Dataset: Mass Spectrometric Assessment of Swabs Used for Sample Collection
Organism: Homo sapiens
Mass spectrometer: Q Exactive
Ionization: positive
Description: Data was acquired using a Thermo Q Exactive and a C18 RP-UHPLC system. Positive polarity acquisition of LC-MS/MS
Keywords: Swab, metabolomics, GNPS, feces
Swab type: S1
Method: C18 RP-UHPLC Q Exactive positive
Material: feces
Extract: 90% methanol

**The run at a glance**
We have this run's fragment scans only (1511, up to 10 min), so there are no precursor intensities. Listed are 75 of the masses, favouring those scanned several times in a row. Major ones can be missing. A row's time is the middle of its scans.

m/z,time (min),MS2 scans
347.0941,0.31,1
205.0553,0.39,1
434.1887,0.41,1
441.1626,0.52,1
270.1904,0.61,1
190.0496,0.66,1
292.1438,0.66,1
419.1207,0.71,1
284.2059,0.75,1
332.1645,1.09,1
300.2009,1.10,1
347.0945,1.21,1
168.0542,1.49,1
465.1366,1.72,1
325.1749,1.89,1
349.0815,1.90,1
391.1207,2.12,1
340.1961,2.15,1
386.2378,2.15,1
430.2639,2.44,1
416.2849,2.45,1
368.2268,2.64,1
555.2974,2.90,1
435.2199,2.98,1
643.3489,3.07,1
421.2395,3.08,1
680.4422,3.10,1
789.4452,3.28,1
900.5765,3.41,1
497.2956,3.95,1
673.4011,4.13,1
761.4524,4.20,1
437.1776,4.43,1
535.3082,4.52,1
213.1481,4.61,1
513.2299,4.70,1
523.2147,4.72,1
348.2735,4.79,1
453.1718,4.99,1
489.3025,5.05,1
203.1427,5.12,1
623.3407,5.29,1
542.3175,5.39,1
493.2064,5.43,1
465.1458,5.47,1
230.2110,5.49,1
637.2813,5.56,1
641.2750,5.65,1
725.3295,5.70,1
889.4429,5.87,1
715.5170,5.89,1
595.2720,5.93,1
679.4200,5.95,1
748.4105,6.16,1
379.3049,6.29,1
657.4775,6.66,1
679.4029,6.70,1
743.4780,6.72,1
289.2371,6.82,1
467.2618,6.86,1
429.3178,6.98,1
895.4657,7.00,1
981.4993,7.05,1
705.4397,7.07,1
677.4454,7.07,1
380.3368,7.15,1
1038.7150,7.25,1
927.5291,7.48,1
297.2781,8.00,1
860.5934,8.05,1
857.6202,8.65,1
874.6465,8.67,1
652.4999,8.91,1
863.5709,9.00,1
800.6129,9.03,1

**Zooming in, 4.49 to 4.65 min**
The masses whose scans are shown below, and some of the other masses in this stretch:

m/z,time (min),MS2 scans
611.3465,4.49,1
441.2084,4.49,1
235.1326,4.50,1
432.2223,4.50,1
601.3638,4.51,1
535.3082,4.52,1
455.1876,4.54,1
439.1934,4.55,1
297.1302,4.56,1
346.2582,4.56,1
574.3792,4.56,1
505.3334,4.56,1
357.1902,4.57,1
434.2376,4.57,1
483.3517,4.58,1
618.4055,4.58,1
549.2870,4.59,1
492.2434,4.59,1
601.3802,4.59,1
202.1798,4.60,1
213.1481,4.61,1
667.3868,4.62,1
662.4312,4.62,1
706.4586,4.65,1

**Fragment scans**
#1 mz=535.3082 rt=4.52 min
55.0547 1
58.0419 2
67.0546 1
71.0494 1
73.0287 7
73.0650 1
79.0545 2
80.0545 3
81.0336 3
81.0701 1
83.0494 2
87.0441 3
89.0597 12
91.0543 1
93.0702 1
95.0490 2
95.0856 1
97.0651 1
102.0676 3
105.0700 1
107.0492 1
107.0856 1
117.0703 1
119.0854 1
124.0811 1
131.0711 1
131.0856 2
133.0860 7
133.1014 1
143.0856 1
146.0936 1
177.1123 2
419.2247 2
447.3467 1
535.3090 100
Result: C24H48NaO11+; most likely C24H48O11 as [M+Na]+. No structure assigned. Another ion of the same compound would help confirm this.
Fragment ions: 55.0547: C4H7+; 67.0546: C5H7+; 71.0494: C4H7O+; 73.0287: C3H5O2+; 73.0650: C4H9O+; 79.0545: C6H7+; 81.0336: C5H5O+; 81.0701: C6H9+; 83.0494: C5H7O+; 87.0441: C4H7O2+; 89.0597: C4H9O2+; 91.0543: C7H7+; 93.0702: C7H9+; 95.0490: C6H7O+; 95.0856: C7H11+; 97.0651: C6H9O+; 105.0700: C8H9+; 107.0492: C7H7O+; 107.0856: C8H11+; 117.0703: C9H9+; 119.0854: C9H11+; 131.0711: C6H11O3+; 143.0856: C11H11+; 419.2247: C18H36NaO9+ loss of C6H12O2; 535.3090: C24H48NaO11+ (precursor)

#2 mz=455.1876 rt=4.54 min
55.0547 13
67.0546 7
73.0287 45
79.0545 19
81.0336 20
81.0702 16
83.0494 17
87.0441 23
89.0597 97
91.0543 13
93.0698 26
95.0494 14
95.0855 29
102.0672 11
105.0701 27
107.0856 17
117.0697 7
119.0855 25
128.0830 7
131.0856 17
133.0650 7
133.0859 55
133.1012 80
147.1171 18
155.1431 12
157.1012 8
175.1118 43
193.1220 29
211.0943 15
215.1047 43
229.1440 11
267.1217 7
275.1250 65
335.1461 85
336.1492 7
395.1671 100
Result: Ranked ion formulas (unconfirmed): C20H32NaO10+ 0.32. Mass differences fit C2H4O2 to 395.1671, C6H12O6 to 275.1250. Fragments with one fitting formula: 157.1012 C12H13+, 155.1431 C10H19O+, 147.1171 C11H15+, 119.0855 C9H11+, 117.0697 C9H9+, 107.0856 C8H11+, 105.0701 C8H9+, 95.0855 C7H11+, 95.0494 C6H7O+, 93.0698 C7H9+, 91.0543 C7H7+, 89.0597 C4H9O2+, 87.0441 C4H7O2+, 83.0494 C5H7O+, 81.0702 C6H9+, 81.0336 C5H5O+, 79.0545 C6H7+, 73.0287 C3H5O2+, 67.0546 C5H7+, 55.0547 C4H7+.

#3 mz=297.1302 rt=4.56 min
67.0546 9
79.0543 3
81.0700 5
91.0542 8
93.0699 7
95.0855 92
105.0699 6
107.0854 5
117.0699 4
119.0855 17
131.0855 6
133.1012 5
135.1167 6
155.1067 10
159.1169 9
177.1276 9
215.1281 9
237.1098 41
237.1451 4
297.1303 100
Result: C13H22NaO6+; most likely C13H22O6 as [M+Na]+. No structure assigned.
Fragment ions: 67.0546: C5H7+; 81.0700: C6H9+; 91.0542: C7H7+; 93.0699: C7H9+; 95.0855: C7H11+; 105.0699: C8H9+; 107.0854: C8H11+ loss of C5H11NaO6; 117.0699: C9H9+; 119.0855: C9H11+; 135.1167: C10H15+ loss of C3H7NaO6; 155.1067: C9H15O2+ loss of C4H7NaO4; 159.1169: C12H15+; 177.1276: C12H17O+; 215.1281: C11H19O4+ loss of C2H3NaO2; 237.1098: C11H18NaO4+ loss of C2H4O2; 297.1303: C13H22NaO6+ (precursor)
Candidates for C13H22O6 [M+Na]+, with the chance of each: 0.05 (3,5-diacetyloxy-2,4-dimethylpentyl) acetate, CC(=O)OCC(C)C(OC(C)=O)C(C)COC(C)=O; 0.05 2,2-bis(acetyloxymethyl)pentyl acetate, CCCC(COC(C)=O)(COC(C)=O)COC(C)=O; 0.04 4,7-diacetyloxyheptyl acetate, CC(=O)OCCCC(CCCOC(C)=O)OC(C)=O; 0.86 not listed

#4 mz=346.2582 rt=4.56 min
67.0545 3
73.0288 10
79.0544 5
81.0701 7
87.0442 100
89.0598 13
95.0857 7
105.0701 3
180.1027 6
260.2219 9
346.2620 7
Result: Ion formula C18H36NO5+; adduct and structure open.
Fragment ions: 73.0288: C3H5O2+; 79.0544: C6H7+; 81.0701: C6H9+; 87.0442: C4H7O2+; 95.0857: C7H11+; 180.1027: C10H14NO2+; 260.2219: C14H30NO3+ loss of C4H6O2; 346.2620: C18H36NO5+ (precursor)

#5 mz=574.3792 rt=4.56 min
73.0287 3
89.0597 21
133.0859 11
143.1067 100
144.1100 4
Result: [M+NH4]+ of C26H52O12, probably CCCCCC(=O)OCCOCCOCCOCCOCCOCCOCCOCCOCCOCCO.
Fragment ions: 89.0597: C4H9O2+ from *CCOCCO; 143.1067: C8H15O2+ from *CCOC(=O)CCCCC
Candidates for C26H52O12 [M+NH4]+, with the chance of each: 0.72 CCCCCC(=O)OCCOCCOCCOCCOCCOCCOCCOCCOCCOCCO; 0.28 not listed

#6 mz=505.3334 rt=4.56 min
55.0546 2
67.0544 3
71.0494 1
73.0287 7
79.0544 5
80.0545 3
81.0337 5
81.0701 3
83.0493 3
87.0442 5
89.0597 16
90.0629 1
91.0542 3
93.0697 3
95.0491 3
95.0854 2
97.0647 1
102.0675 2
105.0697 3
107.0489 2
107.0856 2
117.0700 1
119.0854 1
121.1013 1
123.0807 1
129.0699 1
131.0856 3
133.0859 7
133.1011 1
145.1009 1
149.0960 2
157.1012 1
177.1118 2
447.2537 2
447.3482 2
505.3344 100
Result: [M+Na]+ of C24H50O9, probably PPG (8), CC(O)COC(C)COC(C)COC(C)COC(C)COC(C)COC(C)COC(C)CO. Another ion of the same compound would help confirm this.
Fragment ions: 55.0546: C4H7+; 67.0544: C5H7+; 71.0494: C4H7O+; 73.0287: C3H5O2+; 79.0544: C6H7+; 81.0337: C5H5O+; 81.0701: C6H9+; 83.0493: C5H7O+; 87.0442: C4H7O2+; 89.0597: C4H9O2+ from *COC(C)CO; 91.0542: C7H7+; 93.0697: C7H9+; 95.0491: C6H7O+; 95.0854: C7H11+; 97.0647: C6H9O+; 105.0697: C8H9+; 107.0489: C7H7O+; 107.0856: C8H11+; 117.0700: C9H9+; 119.0854: C9H11+; 121.1013: C9H13+; 123.0807: C8H11O+; 129.0699: C10H9+; 145.1009: C11H13+; 149.0960: C10H13O+; 157.1012: C12H13+; 505.3344: C24H50NaO9+ (precursor)

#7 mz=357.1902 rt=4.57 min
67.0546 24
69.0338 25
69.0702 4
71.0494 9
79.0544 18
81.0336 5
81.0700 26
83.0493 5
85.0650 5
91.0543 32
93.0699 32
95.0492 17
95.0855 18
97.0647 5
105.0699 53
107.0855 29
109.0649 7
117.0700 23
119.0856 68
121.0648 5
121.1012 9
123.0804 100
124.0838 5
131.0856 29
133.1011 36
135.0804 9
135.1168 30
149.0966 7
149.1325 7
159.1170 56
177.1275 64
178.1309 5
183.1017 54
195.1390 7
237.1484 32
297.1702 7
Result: Ion formula C18H29O7+; adduct and structure open.
Fragment ions: 67.0546: C5H7+; 69.0338: C4H5O+; 71.0494: C4H7O+; 79.0544: C6H7+; 81.0336: C5H5O+; 81.0700: C6H9+; 83.0493: C5H7O+; 85.0650: C5H9O+; 91.0543: C7H7+; 93.0699: C7H9+; 95.0492: C6H7O+; 95.0855: C7H11+; 97.0647: C6H9O+; 105.0699: C8H9+; 107.0855: C8H11+; 109.0649: C7H9O+; 117.0700: C9H9+; 119.0856: C9H11+; 121.0648: C8H9O+; 121.1012: C9H13+; 123.0804: C8H11O+; 135.0804: C9H11O+; 135.1168: C10H15+; 149.0966: C10H13O+; 149.1325: C11H17+; 159.1170: C12H15+ loss of C6H14O7; 177.1275: C12H17O+ loss of C6H12O6; 183.1017: C10H15O3+ loss of C8H14O4; 237.1484: C14H21O3+ loss of C4H8O4; 297.1702: C16H25O5+ loss of C2H4O2

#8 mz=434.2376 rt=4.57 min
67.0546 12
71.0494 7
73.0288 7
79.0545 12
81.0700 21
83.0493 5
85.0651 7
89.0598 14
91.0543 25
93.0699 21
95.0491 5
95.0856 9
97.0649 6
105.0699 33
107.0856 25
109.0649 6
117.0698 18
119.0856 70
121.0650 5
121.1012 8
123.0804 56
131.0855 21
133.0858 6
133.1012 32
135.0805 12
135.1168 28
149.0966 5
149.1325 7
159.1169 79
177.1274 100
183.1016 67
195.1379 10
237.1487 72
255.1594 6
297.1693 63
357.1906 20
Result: C20H36NO9+; most likely C20H32O9 as [M+NH4]+. No structure assigned. Class: Carboxylic acids and derivatives.
Fragment ions: 67.0546: C5H7+; 71.0494: C4H7O+; 73.0288: C3H5O2+; 79.0545: C6H7+; 81.0700: C6H9+; 83.0493: C5H7O+; 85.0651: C5H9O+; 89.0598: C4H9O2+; 91.0543: C7H7+; 93.0699: C7H9+; 95.0491: C6H7O+; 95.0856: C7H11+; 97.0649: C6H9O+; 105.0699: C8H9+; 107.0856: C8H11+; 109.0649: C7H9O+; 117.0698: C9H9+; 119.0856: C9H11+; 121.0650: C8H9O+; 121.1012: C9H13+; 123.0804: C8H11O+; 135.0805: C9H11O+; 135.1168: C10H15+; 149.0966: C10H13O+; 149.1325: C11H17+; 159.1169: C12H15+; 177.1274: C12H17O+; 183.1016: C10H15O3+; 195.1379: C12H19O2+; 237.1487: C14H21O3+ loss of C6H15NO6; 255.1594: C14H23O4+ loss of C6H13NO5; 297.1693: C16H25O5+ loss of C4H11NO4; 357.1906: C18H29O7+ loss of C2H7NO2

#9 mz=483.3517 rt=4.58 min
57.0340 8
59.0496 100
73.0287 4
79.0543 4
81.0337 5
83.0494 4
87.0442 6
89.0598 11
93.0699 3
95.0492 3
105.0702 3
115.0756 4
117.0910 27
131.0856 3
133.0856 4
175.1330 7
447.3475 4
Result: Comes out with scan 6, and the two masses fit one molecule, C24H50O9, as [M+Na]+ there and [M+H]+ here. C24H50O9, [M+H]+: PPG (8) or an isomer (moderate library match). O(CC(C)OCC(C)OCC(C)OCC(C)OCC(C)OCC(C)OCC(C)O)C(C)CO.
Fragment ions: 57.0340: C3H5O+; 59.0496: C3H7O+; 115.0756: C6H11O2+; 117.0910: C6H13O2+; 175.1330: C9H19O3+

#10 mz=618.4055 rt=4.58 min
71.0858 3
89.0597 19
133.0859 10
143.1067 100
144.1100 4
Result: [M+NH4]+ of C28H56O13, probably CCCCCC(=O)OCCOCCOCCOCCOCCOCCOCCOCCOCCOCCOCCO.
Fragment ions: 89.0597: C4H9O2+ from *CCOCCO; 143.1067: C8H15O2+ from *CCOC(=O)CCCCC
Candidates for C28H56O13 [M+NH4]+, with the chance of each: 0.72 CCCCCC(=O)OCCOCCOCCOCCOCCOCCOCCOCCOCCOCCOCCO; 0.03 CCC(C)(C)C(=O)OCCOCCOCCOCCOCCOCCOCCOCCOCCOCCOCCO; 0.25 not listed

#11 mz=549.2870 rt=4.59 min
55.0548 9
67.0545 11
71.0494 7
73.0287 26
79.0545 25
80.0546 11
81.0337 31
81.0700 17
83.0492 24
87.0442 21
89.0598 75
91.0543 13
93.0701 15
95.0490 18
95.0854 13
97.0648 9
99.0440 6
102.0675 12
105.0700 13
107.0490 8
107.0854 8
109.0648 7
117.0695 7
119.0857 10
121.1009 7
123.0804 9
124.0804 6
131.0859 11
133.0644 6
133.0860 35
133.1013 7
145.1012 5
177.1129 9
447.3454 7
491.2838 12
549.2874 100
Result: [M+Na]+ of C24H46O12; best candidate, uncertain: CCCCCC(=O)OCCOCCOCCOCCOCCOCCOCCOCCOCC(=O)O. Another ion of the same compound would help confirm this.
Fragment ions: 55.0548: C4H7+; 67.0545: C5H7+; 71.0494: C4H7O+; 73.0287: C3H5O2+; 79.0545: C6H7+; 81.0337: C5H5O+; 81.0700: C6H9+; 83.0492: C5H7O+; 87.0442: C4H7O2+; 89.0598: C4H9O2+; 91.0543: C7H7+; 93.0701: C7H9+; 95.0490: C6H7O+; 95.0854: C7H11+; 97.0648: C6H9O+; 99.0440: C5H7O2+; 105.0700: C8H9+; 107.0490: C7H7O+; 107.0854: C8H11+; 109.0648: C7H9O+; 117.0695: C9H9+; 119.0857: C9H11+; 121.1009: C9H13+; 123.0804: C8H11O+; 133.0644: C9H9O+; 145.1012: C11H13+; 549.2874: C24H46NaO12+ (precursor)

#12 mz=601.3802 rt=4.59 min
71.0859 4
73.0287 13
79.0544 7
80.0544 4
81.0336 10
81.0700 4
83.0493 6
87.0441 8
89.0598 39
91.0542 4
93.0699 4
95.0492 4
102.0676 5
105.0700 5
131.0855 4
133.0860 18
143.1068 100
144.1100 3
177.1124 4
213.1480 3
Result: Appears at about the same time as scan 10, and together they fit one molecule, C28H56O13, as [M+NH4]+ there and [M+H]+ here. So this ion is probably C28H57O13+.
Fragment ions: 71.0859: C5H11+; 73.0287: C3H5O2+; 79.0544: C6H7+; 81.0336: C5H5O+; 83.0493: C5H7O+; 87.0441: C4H7O2+; 89.0598: C4H9O2+; 95.0492: C6H7O+; 105.0700: C8H9+; 143.1068: C8H15O2+

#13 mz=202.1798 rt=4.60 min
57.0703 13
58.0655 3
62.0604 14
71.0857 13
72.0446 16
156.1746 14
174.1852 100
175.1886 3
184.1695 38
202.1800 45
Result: C11H24NO2+; most likely C11H23NO2 as [M+H]+. No structure assigned.
Fragment ions: 57.0703: C4H9+ loss of C7H15NO2; 62.0604: C2H8NO+ loss of C9H16O; 71.0857: C5H11+ loss of C6H13NO2; 72.0446: C3H6NO+ loss of C8H18O; 156.1746: C10H22N+ loss of CH2O2; 174.1852: C10H24NO+ loss of CO; 184.1695: C11H22NO+ loss of H2O; 202.1800: C11H24NO2+ (precursor)
Candidates for C11H23NO2 [M+H]+, with the chance of each: 0.19 CCCCCCCCN(C=O)CCO (in silico); 0.81 not listed

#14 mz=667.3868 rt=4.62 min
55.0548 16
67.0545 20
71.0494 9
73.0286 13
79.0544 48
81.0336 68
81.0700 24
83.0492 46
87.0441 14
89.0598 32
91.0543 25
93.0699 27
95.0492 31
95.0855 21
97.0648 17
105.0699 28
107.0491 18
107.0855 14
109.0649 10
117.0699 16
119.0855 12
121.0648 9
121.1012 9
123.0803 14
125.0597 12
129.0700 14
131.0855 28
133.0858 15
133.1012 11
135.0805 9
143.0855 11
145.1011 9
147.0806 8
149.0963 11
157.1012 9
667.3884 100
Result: [M+Na]+ of C30H60O14; best candidate, uncertain: CCCCCC(=O)OCCOCCOCCOCCOCCOCCOCCOCCOCCOCCOCCOCCO. Another ion of the same compound would help confirm this.
Fragment ions: 55.0548: C4H7+; 67.0545: C5H7+; 71.0494: C4H7O+; 73.0286: C3H5O2+; 79.0544: C6H7+; 81.0336: C5H5O+; 81.0700: C6H9+; 83.0492: C5H7O+; 87.0441: C4H7O2+; 89.0598: C4H9O2+; 91.0543: C7H7+; 93.0699: C7H9+; 95.0492: C6H7O+; 95.0855: C7H11+; 97.0648: C6H9O+; 105.0699: C8H9+; 107.0491: C7H7O+; 107.0855: C8H11+; 109.0649: C7H9O+; 117.0699: C9H9+; 119.0855: C9H11+; 121.0648: C8H9O+; 121.1012: C9H13+; 123.0803: C8H11O+; 125.0597: C7H9O2+; 129.0700: C10H9+; 135.0805: C9H11O+; 143.0855: C11H11+; 145.1011: C11H13+; 147.0806: C10H11O+; 149.0963: C10H13O+; 157.1012: C12H13+; 667.3884: C30H60NaO14+ (precursor)

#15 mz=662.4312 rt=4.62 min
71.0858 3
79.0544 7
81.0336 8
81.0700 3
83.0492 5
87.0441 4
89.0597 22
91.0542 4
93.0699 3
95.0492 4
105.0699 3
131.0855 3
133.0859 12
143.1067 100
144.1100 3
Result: Appears at about the same time as scan 14, and the two masses fit one molecule, C30H60O14, as [M+Na]+ there and [M+NH4]+ here. [M+NH4]+ of C30H60O14, probably CCCCCC(=O)OCCOCCOCCOCCOCCOCCOCCOCCOCCOCCOCCOCCO.
Fragment ions: 79.0544: C6H7+; 81.0336: C5H5O+; 83.0492: C5H7O+; 89.0597: C4H9O2+ from *CCOCCO; 91.0542: C7H7+; 143.1067: C8H15O2+ from *CCOC(=O)CCCCC
Candidates for C30H60O14 [M+NH4]+, with the chance of each: 0.71 CCCCCC(=O)OCCOCCOCCOCCOCCOCCOCCOCCOCCOCCOCCOCCO; 0.29 not listed

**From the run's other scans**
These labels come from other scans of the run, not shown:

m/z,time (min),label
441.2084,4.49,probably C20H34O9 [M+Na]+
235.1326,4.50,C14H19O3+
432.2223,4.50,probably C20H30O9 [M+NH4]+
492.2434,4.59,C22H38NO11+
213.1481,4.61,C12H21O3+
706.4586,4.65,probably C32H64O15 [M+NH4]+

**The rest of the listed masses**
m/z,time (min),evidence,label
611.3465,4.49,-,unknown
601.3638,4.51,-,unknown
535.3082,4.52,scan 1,probably C24H48O11 [M+Na]+
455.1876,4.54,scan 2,unknown
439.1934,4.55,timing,probably [M+Na]+ of the molecule that gives 434.2376 (C20H32O9)
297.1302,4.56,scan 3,probably C13H22O6 [M+Na]+
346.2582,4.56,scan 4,C18H36NO5+
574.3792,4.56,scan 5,"likely CCCCCC(=O)OCCOCCOCCOCCOCCOCCOCCOCCOCCOCCO, C26H52O12 [M+NH4]+, usually a lab contaminant"
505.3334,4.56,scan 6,"likely PPG (8), C24H50O9 [M+Na]+, usually a lab contaminant"
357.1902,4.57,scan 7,C18H29O7+
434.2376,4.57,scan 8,probably C20H32O9 [M+NH4]+
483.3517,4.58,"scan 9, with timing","probably [M+H]+ of the molecule that gives 505.3334 (likely PPG (8)), usually a lab contaminant"
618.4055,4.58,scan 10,"likely CCCCCC(=O)OCCOCCOCCOCCOCCOCCOCCOCCOCCOCCOCCO, C28H56O13 [M+NH4]+, usually a lab contaminant"
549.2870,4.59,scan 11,"tentatively CCCCCC(=O)OCCOCCOCCOCCOCCOCCOCCOCCOCC(=O)O, C24H46O12 [M+Na]+, usually a lab contaminant"
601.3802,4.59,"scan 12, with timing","probably [M+H]+ of the molecule that gives 618.4055 (likely CCCCCC(=O)OCCOCCOCCOCCOCCOCCOCCOCCOCCOCCOCCO), usually a lab contaminant"
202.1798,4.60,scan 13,probably C11H23NO2 [M+H]+
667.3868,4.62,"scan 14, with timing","probably [M+Na]+ of the molecule that gives 662.4312 (C30H60O14), usually a lab contaminant"
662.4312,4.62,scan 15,"likely CCCCCC(=O)OCCOCCOCCOCCOCCOCCOCCOCCOCCOCCOCCOCCO, C30H60O14 [M+NH4]+, usually a lab contaminant"

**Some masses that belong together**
- At 4.56 min, 2 masses probably come from one molecule, likely PPG (8) (C24H50O9), usually a lab contaminant: 505.3334 [M+Na]+ and 483.3517 [M+H]+.
- At 4.57 min, 2 masses probably come from one molecule, C20H32O9: 434.2376 [M+NH4]+ and 439.1934 [M+Na]+.
- At 4.58 min, 2 masses probably come from one molecule, likely CCCCCC(=O)OCCOCCOCCOCCOCCOCCOCCOCCOCCOCCOCCO (C28H56O13), usually a lab contaminant: 618.4055 [M+NH4]+ and 601.3802 [M+H]+.
- At 4.62 min, 2 masses probably come from one molecule, likely CCCCCC(=O)OCCOCCOCCOCCOCCOCCOCCOCCOCCOCCOCCOCCO (C30H60O14), usually a lab contaminant: 662.4312 [M+NH4]+ and 667.3868 [M+Na]+.